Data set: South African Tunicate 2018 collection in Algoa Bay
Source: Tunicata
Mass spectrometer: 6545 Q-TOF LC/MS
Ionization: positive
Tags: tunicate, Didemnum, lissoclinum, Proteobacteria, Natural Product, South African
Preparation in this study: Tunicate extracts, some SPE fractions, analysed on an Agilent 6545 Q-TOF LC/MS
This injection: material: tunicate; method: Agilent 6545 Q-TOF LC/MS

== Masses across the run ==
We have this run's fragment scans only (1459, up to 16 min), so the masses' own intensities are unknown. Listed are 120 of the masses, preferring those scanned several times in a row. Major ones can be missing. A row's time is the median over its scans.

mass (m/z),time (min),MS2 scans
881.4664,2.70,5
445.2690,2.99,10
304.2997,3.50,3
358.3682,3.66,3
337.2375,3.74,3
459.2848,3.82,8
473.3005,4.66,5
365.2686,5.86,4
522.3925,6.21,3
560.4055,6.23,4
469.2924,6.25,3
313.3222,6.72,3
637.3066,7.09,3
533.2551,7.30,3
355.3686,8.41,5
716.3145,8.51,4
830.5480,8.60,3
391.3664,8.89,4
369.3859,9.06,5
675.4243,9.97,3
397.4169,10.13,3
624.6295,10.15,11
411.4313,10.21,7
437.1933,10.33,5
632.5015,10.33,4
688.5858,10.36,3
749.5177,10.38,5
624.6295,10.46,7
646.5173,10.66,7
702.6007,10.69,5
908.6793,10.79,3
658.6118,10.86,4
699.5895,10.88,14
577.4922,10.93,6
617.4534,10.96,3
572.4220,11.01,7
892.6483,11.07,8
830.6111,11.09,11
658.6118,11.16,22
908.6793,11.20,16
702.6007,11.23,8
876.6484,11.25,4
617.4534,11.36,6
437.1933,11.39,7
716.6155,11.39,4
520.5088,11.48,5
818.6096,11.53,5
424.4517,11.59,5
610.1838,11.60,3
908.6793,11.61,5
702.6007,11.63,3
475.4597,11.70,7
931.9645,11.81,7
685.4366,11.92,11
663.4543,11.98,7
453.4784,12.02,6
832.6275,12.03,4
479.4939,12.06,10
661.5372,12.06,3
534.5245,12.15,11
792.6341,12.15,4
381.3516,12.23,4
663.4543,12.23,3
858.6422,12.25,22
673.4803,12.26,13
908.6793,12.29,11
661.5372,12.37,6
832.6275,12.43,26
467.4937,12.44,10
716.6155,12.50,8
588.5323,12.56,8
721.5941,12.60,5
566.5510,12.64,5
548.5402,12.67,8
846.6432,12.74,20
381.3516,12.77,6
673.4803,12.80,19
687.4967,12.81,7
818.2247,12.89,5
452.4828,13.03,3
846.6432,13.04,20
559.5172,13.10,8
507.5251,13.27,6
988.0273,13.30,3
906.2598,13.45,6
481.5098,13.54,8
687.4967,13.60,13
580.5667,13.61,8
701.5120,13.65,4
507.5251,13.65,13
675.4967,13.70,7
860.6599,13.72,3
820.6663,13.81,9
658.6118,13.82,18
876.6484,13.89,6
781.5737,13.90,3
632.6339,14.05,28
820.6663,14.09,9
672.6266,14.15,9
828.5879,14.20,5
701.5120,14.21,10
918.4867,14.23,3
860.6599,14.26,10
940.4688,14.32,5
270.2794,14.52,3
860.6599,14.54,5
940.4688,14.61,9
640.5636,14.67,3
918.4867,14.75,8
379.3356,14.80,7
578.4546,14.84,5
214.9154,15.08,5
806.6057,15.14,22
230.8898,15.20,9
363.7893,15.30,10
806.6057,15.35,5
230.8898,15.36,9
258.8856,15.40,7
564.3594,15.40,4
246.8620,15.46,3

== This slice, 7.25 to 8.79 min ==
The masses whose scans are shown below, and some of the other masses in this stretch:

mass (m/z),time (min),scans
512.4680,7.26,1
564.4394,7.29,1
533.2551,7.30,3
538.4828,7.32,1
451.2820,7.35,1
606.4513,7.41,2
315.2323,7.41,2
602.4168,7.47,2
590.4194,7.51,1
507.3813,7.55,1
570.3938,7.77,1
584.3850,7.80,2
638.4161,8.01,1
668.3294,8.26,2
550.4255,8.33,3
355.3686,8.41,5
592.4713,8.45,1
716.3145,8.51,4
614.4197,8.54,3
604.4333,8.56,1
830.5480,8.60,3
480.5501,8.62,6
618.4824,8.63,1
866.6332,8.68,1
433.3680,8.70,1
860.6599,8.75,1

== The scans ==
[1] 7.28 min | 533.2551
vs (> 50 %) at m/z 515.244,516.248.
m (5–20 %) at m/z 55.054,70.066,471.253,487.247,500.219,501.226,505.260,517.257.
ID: C33H33N4O3+; most likely C33H32N4O3 as [M+H]+. No structure assigned. Confidence 0.72. Likely class: Tetrapyrroles and derivatives. A better scan would help confirm this.
Peak formulas, by exact mass: 55.054 = C4H7+; 471.253 = C32H31N4+; 487.247 = C32H31N4O+; 500.219 = C32H28N4O2+•; 501.226 = C32H29N4O2+; 505.260 = C32H33N4O2+; 515.244 = C33H31N4O2+

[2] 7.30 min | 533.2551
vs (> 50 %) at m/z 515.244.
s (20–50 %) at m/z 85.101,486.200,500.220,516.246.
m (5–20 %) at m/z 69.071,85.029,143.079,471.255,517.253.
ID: Best ion formula, uncertain: C33H33N4O3+. Confidence 0.63. Likely class: Tetrapyrroles and derivatives.
Peak formulas, by exact mass: 85.029 = C4H5O2+; 85.101 = C6H13+; 471.255 = C32H31N4+; 500.220 = C32H28N4O2+•; 515.244 = C33H31N4O2+

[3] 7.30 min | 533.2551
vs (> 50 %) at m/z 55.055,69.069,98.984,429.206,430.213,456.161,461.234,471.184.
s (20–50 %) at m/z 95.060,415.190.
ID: C33H33N4O3+; most likely C33H32N4O3 as [M+H]+. No structure assigned. A better scan would help confirm this. Confidence 0.71.
Peak formulas, by exact mass: 55.055 = C4H7+; 69.069 = C5H9+; 95.060 = C5H7N2+; 415.190 = C28H23N4+; 429.206 = C29H25N4+; 430.213 = C26H28N3O3+; 471.184 = C32H25NO3+•

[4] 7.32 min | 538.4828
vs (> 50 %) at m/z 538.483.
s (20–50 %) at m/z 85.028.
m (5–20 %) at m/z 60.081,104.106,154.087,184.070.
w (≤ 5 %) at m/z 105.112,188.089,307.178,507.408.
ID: Best ion formula, uncertain: C33H64NO4+. Confidence 0.83.
Peak formulas, by exact mass: 60.081 = C3H10N+; 85.028 = C4H5O2+; 104.106 = C5H14NO+; 538.483 = precursor

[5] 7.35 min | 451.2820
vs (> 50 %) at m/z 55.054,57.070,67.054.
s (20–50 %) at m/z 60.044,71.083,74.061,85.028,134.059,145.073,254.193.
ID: Low-mass fragments fit 85.028 C4H5O2+, 67.054 C5H7+, 60.044 C2H6NO+, 57.070 C4H9+, 55.054 C4H7+.

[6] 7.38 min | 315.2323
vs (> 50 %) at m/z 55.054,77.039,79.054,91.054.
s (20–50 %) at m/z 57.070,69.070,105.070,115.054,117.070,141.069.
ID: C21H31O2+; most likely C21H30O2 as [M+H]+. No structure assigned. Confidence 0.84.
Peak formulas, by exact mass: 55.054 = C4H7+; 57.070 = C4H9+; 69.070 = C5H9+; 77.039 = C6H5+; 79.054 = C6H7+; 91.054 = C7H7+; 105.070 = C8H9+; 115.054 = C9H7+; 117.070 = C9H9+; 141.069 = C11H9+

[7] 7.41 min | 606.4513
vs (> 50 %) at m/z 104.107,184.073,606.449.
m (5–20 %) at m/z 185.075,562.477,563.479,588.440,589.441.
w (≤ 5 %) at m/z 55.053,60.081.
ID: Level 3: LPC 24:1 | C32H64NO7P | [M+H]+.
Peak formulas, by exact mass: 60.081 = C3H10N+; 104.107 = C5H14NO+; 184.073 = C5H15NO4P+; 588.440 = C32H63NO6P+; 606.449 = precursor

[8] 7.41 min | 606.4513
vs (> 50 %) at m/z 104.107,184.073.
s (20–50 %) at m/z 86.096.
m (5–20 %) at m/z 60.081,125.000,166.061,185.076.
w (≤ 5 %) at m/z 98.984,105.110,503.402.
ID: Level 3: LPC 24:1 | C32H64NO7P | [M+H]+. The chain is known only by its carbons and double bonds.
Peak formulas, by exact mass: 60.081 = C3H10N+; 86.096 = C5H12N+; 104.107 = C5H14NO+; 125.000 = C2H6O4P+; 184.073 = C5H15NO4P+

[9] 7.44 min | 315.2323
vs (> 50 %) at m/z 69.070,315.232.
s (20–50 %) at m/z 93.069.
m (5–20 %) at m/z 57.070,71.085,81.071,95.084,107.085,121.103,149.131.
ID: The ion is C21H31O2+. Confidence 1.00.
Peak formulas, by exact mass: 57.070 = C4H9+; 69.070 = C5H9+; 71.085 = C5H11+; 81.071 = C6H9+; 93.069 = C7H9+; 107.085 = C8H11+; 149.131 = C11H17+; 315.232 = precursor

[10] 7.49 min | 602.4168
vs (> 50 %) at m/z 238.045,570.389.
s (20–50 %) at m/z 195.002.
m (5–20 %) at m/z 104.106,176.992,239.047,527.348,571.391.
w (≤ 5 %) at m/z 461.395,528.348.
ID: Best ion formula, uncertain: C32H61NO7P+. A better scan would help confirm this.

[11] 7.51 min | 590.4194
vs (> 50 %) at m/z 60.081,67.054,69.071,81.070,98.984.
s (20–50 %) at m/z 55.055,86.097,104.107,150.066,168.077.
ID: Low-mass fragments fit 104.107 C5H14NO+, 86.097 C5H12N+, 81.070 C6H9+, 67.054 C5H7+, 60.081 C3H10N+, 55.055 C4H7+. Commonly read as 104.107 (choline), 86.097 (leucine or isoleucine immonium), though other structures fit.

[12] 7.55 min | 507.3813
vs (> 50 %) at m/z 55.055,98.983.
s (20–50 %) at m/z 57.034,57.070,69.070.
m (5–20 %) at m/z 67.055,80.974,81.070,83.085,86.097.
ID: Formula candidates: C27H56O6P+, score 0.63. If right, neutral C27H55O6P, [M+H]+. Assuming C27H56O6P+: peaks explained: 98.983 H4O4P+, 83.085 C6H11+, 81.070 C6H9+, 80.974 H2O3P+, 69.070 C5H9+, 67.055 C5H7+, 57.070 C4H9+, 57.034 C3H5O+, 55.055 C4H7+.

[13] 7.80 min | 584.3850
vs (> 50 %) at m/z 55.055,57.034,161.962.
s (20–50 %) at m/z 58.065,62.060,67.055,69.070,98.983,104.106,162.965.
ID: Low-mass fragments fit 69.070 C5H9+, 62.060 C2H8NO+, 58.065 C3H8N+, 57.034 C3H5O+, 55.055 C4H7+.

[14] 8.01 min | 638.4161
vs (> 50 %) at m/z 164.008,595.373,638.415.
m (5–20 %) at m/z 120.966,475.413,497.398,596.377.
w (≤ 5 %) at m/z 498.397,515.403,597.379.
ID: C33H62NNaO7P+; most likely C33H62NO7P as [M+Na]+. No structure assigned. Confidence 0.96. Likely class: Glycerophospholipids.
Peak formulas, by exact mass: 164.008 = C2H8NNaO4P+; 595.373 = C31H57NaO7P+; 638.415 = precursor

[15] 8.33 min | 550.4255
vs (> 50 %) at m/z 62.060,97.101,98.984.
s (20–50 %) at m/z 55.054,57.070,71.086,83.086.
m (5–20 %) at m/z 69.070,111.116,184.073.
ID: Probably LPE O-24:1, C29H60NO6P, as [M+H]+. Confidence 0.82.
Peak formulas, by exact mass: 55.054 = C4H7+; 57.070 = C4H9+; 62.060 = C2H8NO+; 69.070 = C5H9+; 71.086 = C5H11+; 83.086 = C6H11+; 97.101 = C7H13+; 98.984 = H4O4P+; 184.073 = C5H15NO4P+

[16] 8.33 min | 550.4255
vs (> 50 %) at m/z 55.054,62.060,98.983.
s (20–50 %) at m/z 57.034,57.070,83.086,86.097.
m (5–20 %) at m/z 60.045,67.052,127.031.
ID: A weak lead: LPE O-24:1, C29H60NO6P, [M+H]+. A better scan would help confirm this. Confidence 0.64.
Peak formulas, by exact mass: 55.054 = C4H7+; 57.034 = C3H5O+; 57.070 = C4H9+; 60.045 = C2H6NO+; 62.060 = C2H8NO+; 83.086 = C6H11+; 86.097 = C5H12N+; 98.983 = H4O4P+

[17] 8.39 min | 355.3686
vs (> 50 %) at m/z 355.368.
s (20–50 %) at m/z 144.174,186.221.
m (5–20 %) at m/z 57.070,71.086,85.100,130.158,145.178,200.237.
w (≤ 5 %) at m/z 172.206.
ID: C22H47N2O+; most likely C22H46N2O as [M+H]+. No structure assigned. Confidence 0.98.
Peak formulas, by exact mass: 57.070 = C4H9+; 71.086 = C5H11+; 85.100 = C6H13+; 130.158 = C8H20N+; 144.174 = C9H22N+; 172.206 = C11H26N+; 186.221 = C12H28N+; 200.237 = C13H30N+; 355.368 = precursor

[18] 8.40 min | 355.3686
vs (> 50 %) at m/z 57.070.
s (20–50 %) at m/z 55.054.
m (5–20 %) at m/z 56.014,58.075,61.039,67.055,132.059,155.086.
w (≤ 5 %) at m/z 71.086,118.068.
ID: C22H47N2O+; most likely C22H46N2O as [M+H]+. No structure assigned. A better scan would help confirm this. Confidence 0.91.
Peak formulas, by exact mass: 55.054 = C4H7+; 56.014 = C2H2NO+; 57.070 = C4H9+; 67.055 = C5H7+; 71.086 = C5H11+

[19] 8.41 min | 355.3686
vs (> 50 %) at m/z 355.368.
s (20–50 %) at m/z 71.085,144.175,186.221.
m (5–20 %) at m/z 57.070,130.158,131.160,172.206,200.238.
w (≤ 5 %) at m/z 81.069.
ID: C22H47N2O+; most likely C22H46N2O as [M+H]+. No structure assigned. Confidence 0.95.
Peak formulas, by exact mass: 57.070 = C4H9+; 71.085 = C5H11+; 130.158 = C8H20N+; 144.175 = C9H22N+; 172.206 = C11H26N+; 186.221 = C12H28N+; 200.238 = C13H30N+; 355.368 = precursor

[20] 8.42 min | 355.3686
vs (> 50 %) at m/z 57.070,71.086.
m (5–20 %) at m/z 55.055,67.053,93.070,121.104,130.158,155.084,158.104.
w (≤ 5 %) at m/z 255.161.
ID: C22H47N2O+; most likely C22H46N2O as [M+H]+. No structure assigned. Confidence 0.89.
Peak formulas, by exact mass: 55.055 = C4H7+; 57.070 = C4H9+; 71.086 = C5H11+; 93.070 = C7H9+; 130.158 = C8H20N+

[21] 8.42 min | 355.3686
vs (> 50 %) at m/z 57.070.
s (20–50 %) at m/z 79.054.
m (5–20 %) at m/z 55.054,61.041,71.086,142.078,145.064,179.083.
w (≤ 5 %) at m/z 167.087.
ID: C22H47N2O+; most likely C22H46N2O as [M+H]+. No structure assigned. A better scan would help confirm this. Confidence 0.91.
Peak formulas, by exact mass: 55.054 = C4H7+; 57.070 = C4H9+; 79.054 = C6H7+

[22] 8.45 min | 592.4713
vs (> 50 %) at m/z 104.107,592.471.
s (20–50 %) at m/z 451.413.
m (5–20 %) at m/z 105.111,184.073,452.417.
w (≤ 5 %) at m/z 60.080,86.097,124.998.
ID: Lipid LPC O-24:1 (C32H66NO6P, [M+H]+); chains and positions are not fixed. Confidence 0.92.
Peak formulas, by exact mass: 104.107 = C5H14NO+; 184.073 = C5H15NO4P+; 451.413 = C29H55O3+; 592.471 = precursor

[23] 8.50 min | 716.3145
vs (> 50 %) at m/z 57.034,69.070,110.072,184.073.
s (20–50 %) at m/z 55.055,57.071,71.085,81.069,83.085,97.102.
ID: Low-mass fragments fit 97.102 C7H13+, 83.085 C6H11+, 81.069 C6H9+, 71.085 C5H11+, 69.070 C5H9+, 57.034 C3H5O+, 55.055 C4H7+. Formula candidates: C33H50NO16+, score 0.21.

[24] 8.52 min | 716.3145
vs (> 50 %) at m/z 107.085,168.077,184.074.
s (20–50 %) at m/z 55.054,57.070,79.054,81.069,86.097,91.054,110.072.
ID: Low-mass fragments fit 107.085 C8H11+, 91.054 C7H7+, 79.054 C6H7+, 57.070 C4H9+, 55.054 C4H7+. Commonly read as 91.054 (benzyl or tropylium), though other structures fit. Formula candidates: C33H50NO16+, score 0.14.

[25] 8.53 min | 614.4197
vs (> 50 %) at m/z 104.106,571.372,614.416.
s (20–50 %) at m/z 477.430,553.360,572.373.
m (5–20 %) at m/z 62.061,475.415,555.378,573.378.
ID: A weak lead: LPE 26:1, C31H62NO7P, [M+Na]+. A better scan would help confirm this. Confidence 0.67.
Peak formulas, by exact mass: 104.106 = C5H14NO+; 553.360 = C29H55NaO6P+; 571.372 = C29H57NaO7P+; 614.416 = precursor

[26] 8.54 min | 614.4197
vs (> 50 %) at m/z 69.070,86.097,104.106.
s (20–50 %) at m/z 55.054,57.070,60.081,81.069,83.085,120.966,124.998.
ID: Low-mass fragments fit 104.106 C5H14NO+, 86.097 C5H12N+, 83.085 C6H11+, 81.069 C6H9+, 69.070 C5H9+, 60.081 C3H10N+, 57.070 C4H9+, 55.054 C4H7+. Commonly read as 104.106 (choline), though other structures fit.

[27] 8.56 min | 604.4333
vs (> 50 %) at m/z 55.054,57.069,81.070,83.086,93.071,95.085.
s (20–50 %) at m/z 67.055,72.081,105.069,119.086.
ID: Low-mass fragments fit 119.086 C9H11+, 105.069 C8H9+, 95.085 C7H11+, 93.071 C7H9+, 83.086 C6H11+, 81.070 C6H9+, 72.081 C4H10N+, 67.055 C5H7+, 57.069 C4H9+, 55.054 C4H7+.

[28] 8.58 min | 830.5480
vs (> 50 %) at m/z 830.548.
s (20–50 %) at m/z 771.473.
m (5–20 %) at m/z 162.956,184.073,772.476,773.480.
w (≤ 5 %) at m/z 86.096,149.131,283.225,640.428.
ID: Losses from the precursor: C3H9N to 771.473. Low-mass fragments fit 86.096 C5H12N+.

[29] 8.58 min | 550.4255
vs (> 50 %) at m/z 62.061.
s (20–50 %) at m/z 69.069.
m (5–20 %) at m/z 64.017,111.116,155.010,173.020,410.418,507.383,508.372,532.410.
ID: Low-mass fragments fit 111.116 C8H15+, 69.069 C5H9+, 62.061 C2H8NO+. Formula candidates: C29H61NO6P+, score 0.09.

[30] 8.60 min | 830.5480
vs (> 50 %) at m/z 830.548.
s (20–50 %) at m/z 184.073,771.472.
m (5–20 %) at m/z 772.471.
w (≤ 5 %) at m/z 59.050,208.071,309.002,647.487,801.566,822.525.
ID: Losses from the precursor: C3H9N to 771.472. Low-mass fragments fit 59.050 C3H7O+.

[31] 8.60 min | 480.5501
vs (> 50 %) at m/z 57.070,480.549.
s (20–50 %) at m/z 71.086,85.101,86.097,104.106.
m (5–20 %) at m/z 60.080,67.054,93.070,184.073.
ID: Best ion formula, uncertain: C33H70N+. Confidence 0.84. Likely class: Organonitrogen compounds.
Peak formulas, by exact mass: 57.070 = C4H9+; 60.080 = C3H10N+; 71.086 = C5H11+; 85.101 = C6H13+; 86.097 = C5H12N+; 480.549 = precursor

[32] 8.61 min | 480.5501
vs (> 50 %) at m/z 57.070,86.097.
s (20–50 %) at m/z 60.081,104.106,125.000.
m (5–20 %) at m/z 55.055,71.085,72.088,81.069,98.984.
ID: Best ion formula, uncertain: C33H70N+. Confidence 0.84. Likely class: Organonitrogen compounds.
Peak formulas, by exact mass: 55.055 = C4H7+; 57.070 = C4H9+; 60.081 = C3H10N+; 71.085 = C5H11+; 86.097 = C5H12N+

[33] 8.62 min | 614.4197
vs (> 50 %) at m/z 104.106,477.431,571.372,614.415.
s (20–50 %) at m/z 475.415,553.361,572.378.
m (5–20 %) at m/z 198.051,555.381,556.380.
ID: A weak lead: LPE 26:1, C31H62NO7P, [M+Na]+. A better scan would help confirm this. Confidence 0.66.
Peak formulas, by exact mass: 104.106 = C5H14NO+; 553.361 = C29H55NaO6P+; 555.381 = C31H56O6P+; 571.372 = C29H57NaO7P+; 614.415 = precursor

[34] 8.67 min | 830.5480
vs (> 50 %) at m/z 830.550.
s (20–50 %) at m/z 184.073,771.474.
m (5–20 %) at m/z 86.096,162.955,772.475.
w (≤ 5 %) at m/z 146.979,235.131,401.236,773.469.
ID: Losses from the precursor: C3H9N to 771.474. Low-mass fragments fit 86.096 C5H12N+.

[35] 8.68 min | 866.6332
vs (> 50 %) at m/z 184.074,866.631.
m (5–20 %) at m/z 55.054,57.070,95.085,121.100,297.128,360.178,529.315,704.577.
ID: Losses from the precursor: C6H10O5 to 704.577. Low-mass fragments fit 121.100 C9H13+, 95.085 C7H11+, 57.070 C4H9+, 55.054 C4H7+.

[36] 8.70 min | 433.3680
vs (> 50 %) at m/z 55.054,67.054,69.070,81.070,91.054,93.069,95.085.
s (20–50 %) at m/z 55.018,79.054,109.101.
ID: Formula candidates: C28H49O3+, score 0.88. Assuming C28H49O3+: assigned ions: 109.101 C8H13+, 95.085 C7H11+, 93.069 C7H9+, 91.054 C7H7+, 81.070 C6H9+, 79.054 C6H7+, 69.070 C5H9+, 67.054 C5H7+, 55.054 C4H7+, 55.018 C3H3O+.

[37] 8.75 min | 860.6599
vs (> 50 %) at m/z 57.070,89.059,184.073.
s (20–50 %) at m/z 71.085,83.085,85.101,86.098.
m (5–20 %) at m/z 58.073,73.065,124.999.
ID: Low-mass fragments fit 89.059 C4H9O2+, 85.101 C6H13+, 83.085 C6H11+, 73.065 C4H9O+, 71.085 C5H11+, 57.070 C4H9+. Commonly read as 89.059 (polyethylene glycol unit), though other structures fit.

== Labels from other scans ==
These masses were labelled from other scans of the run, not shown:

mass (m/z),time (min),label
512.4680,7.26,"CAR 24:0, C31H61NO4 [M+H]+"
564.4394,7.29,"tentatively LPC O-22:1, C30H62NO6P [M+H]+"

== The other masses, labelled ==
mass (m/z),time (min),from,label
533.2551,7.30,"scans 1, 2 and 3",probably C33H32N4O3 [M+H]+
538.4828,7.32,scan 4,tentatively C33H64NO4+
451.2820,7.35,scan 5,no label
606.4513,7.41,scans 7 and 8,"LPC 24:1, C32H64NO7P [M+H]+"
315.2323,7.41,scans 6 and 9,probably C21H30O2 [M+H]+
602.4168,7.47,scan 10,tentatively C32H61NO7P+
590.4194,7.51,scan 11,no label
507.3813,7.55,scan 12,no label
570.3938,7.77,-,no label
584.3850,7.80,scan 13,no label
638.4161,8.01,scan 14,probably C33H62NO7P [M+Na]+
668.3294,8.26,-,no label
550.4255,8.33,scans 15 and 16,"likely LPE O-24:1, C29H60NO6P [M+H]+"
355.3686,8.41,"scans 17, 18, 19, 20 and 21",probably C22H46N2O [M+H]+
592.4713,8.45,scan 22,"LPC O-24:1, C32H66NO6P [M+H]+"
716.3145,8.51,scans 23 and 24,no label
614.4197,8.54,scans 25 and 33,"tentatively LPE 26:1, C31H62NO7P [M+Na]+"
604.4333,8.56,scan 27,no label
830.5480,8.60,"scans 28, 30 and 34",no label
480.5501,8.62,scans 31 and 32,tentatively C33H70N+
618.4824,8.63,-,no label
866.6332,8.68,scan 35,no label
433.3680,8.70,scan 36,no label
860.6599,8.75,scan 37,no label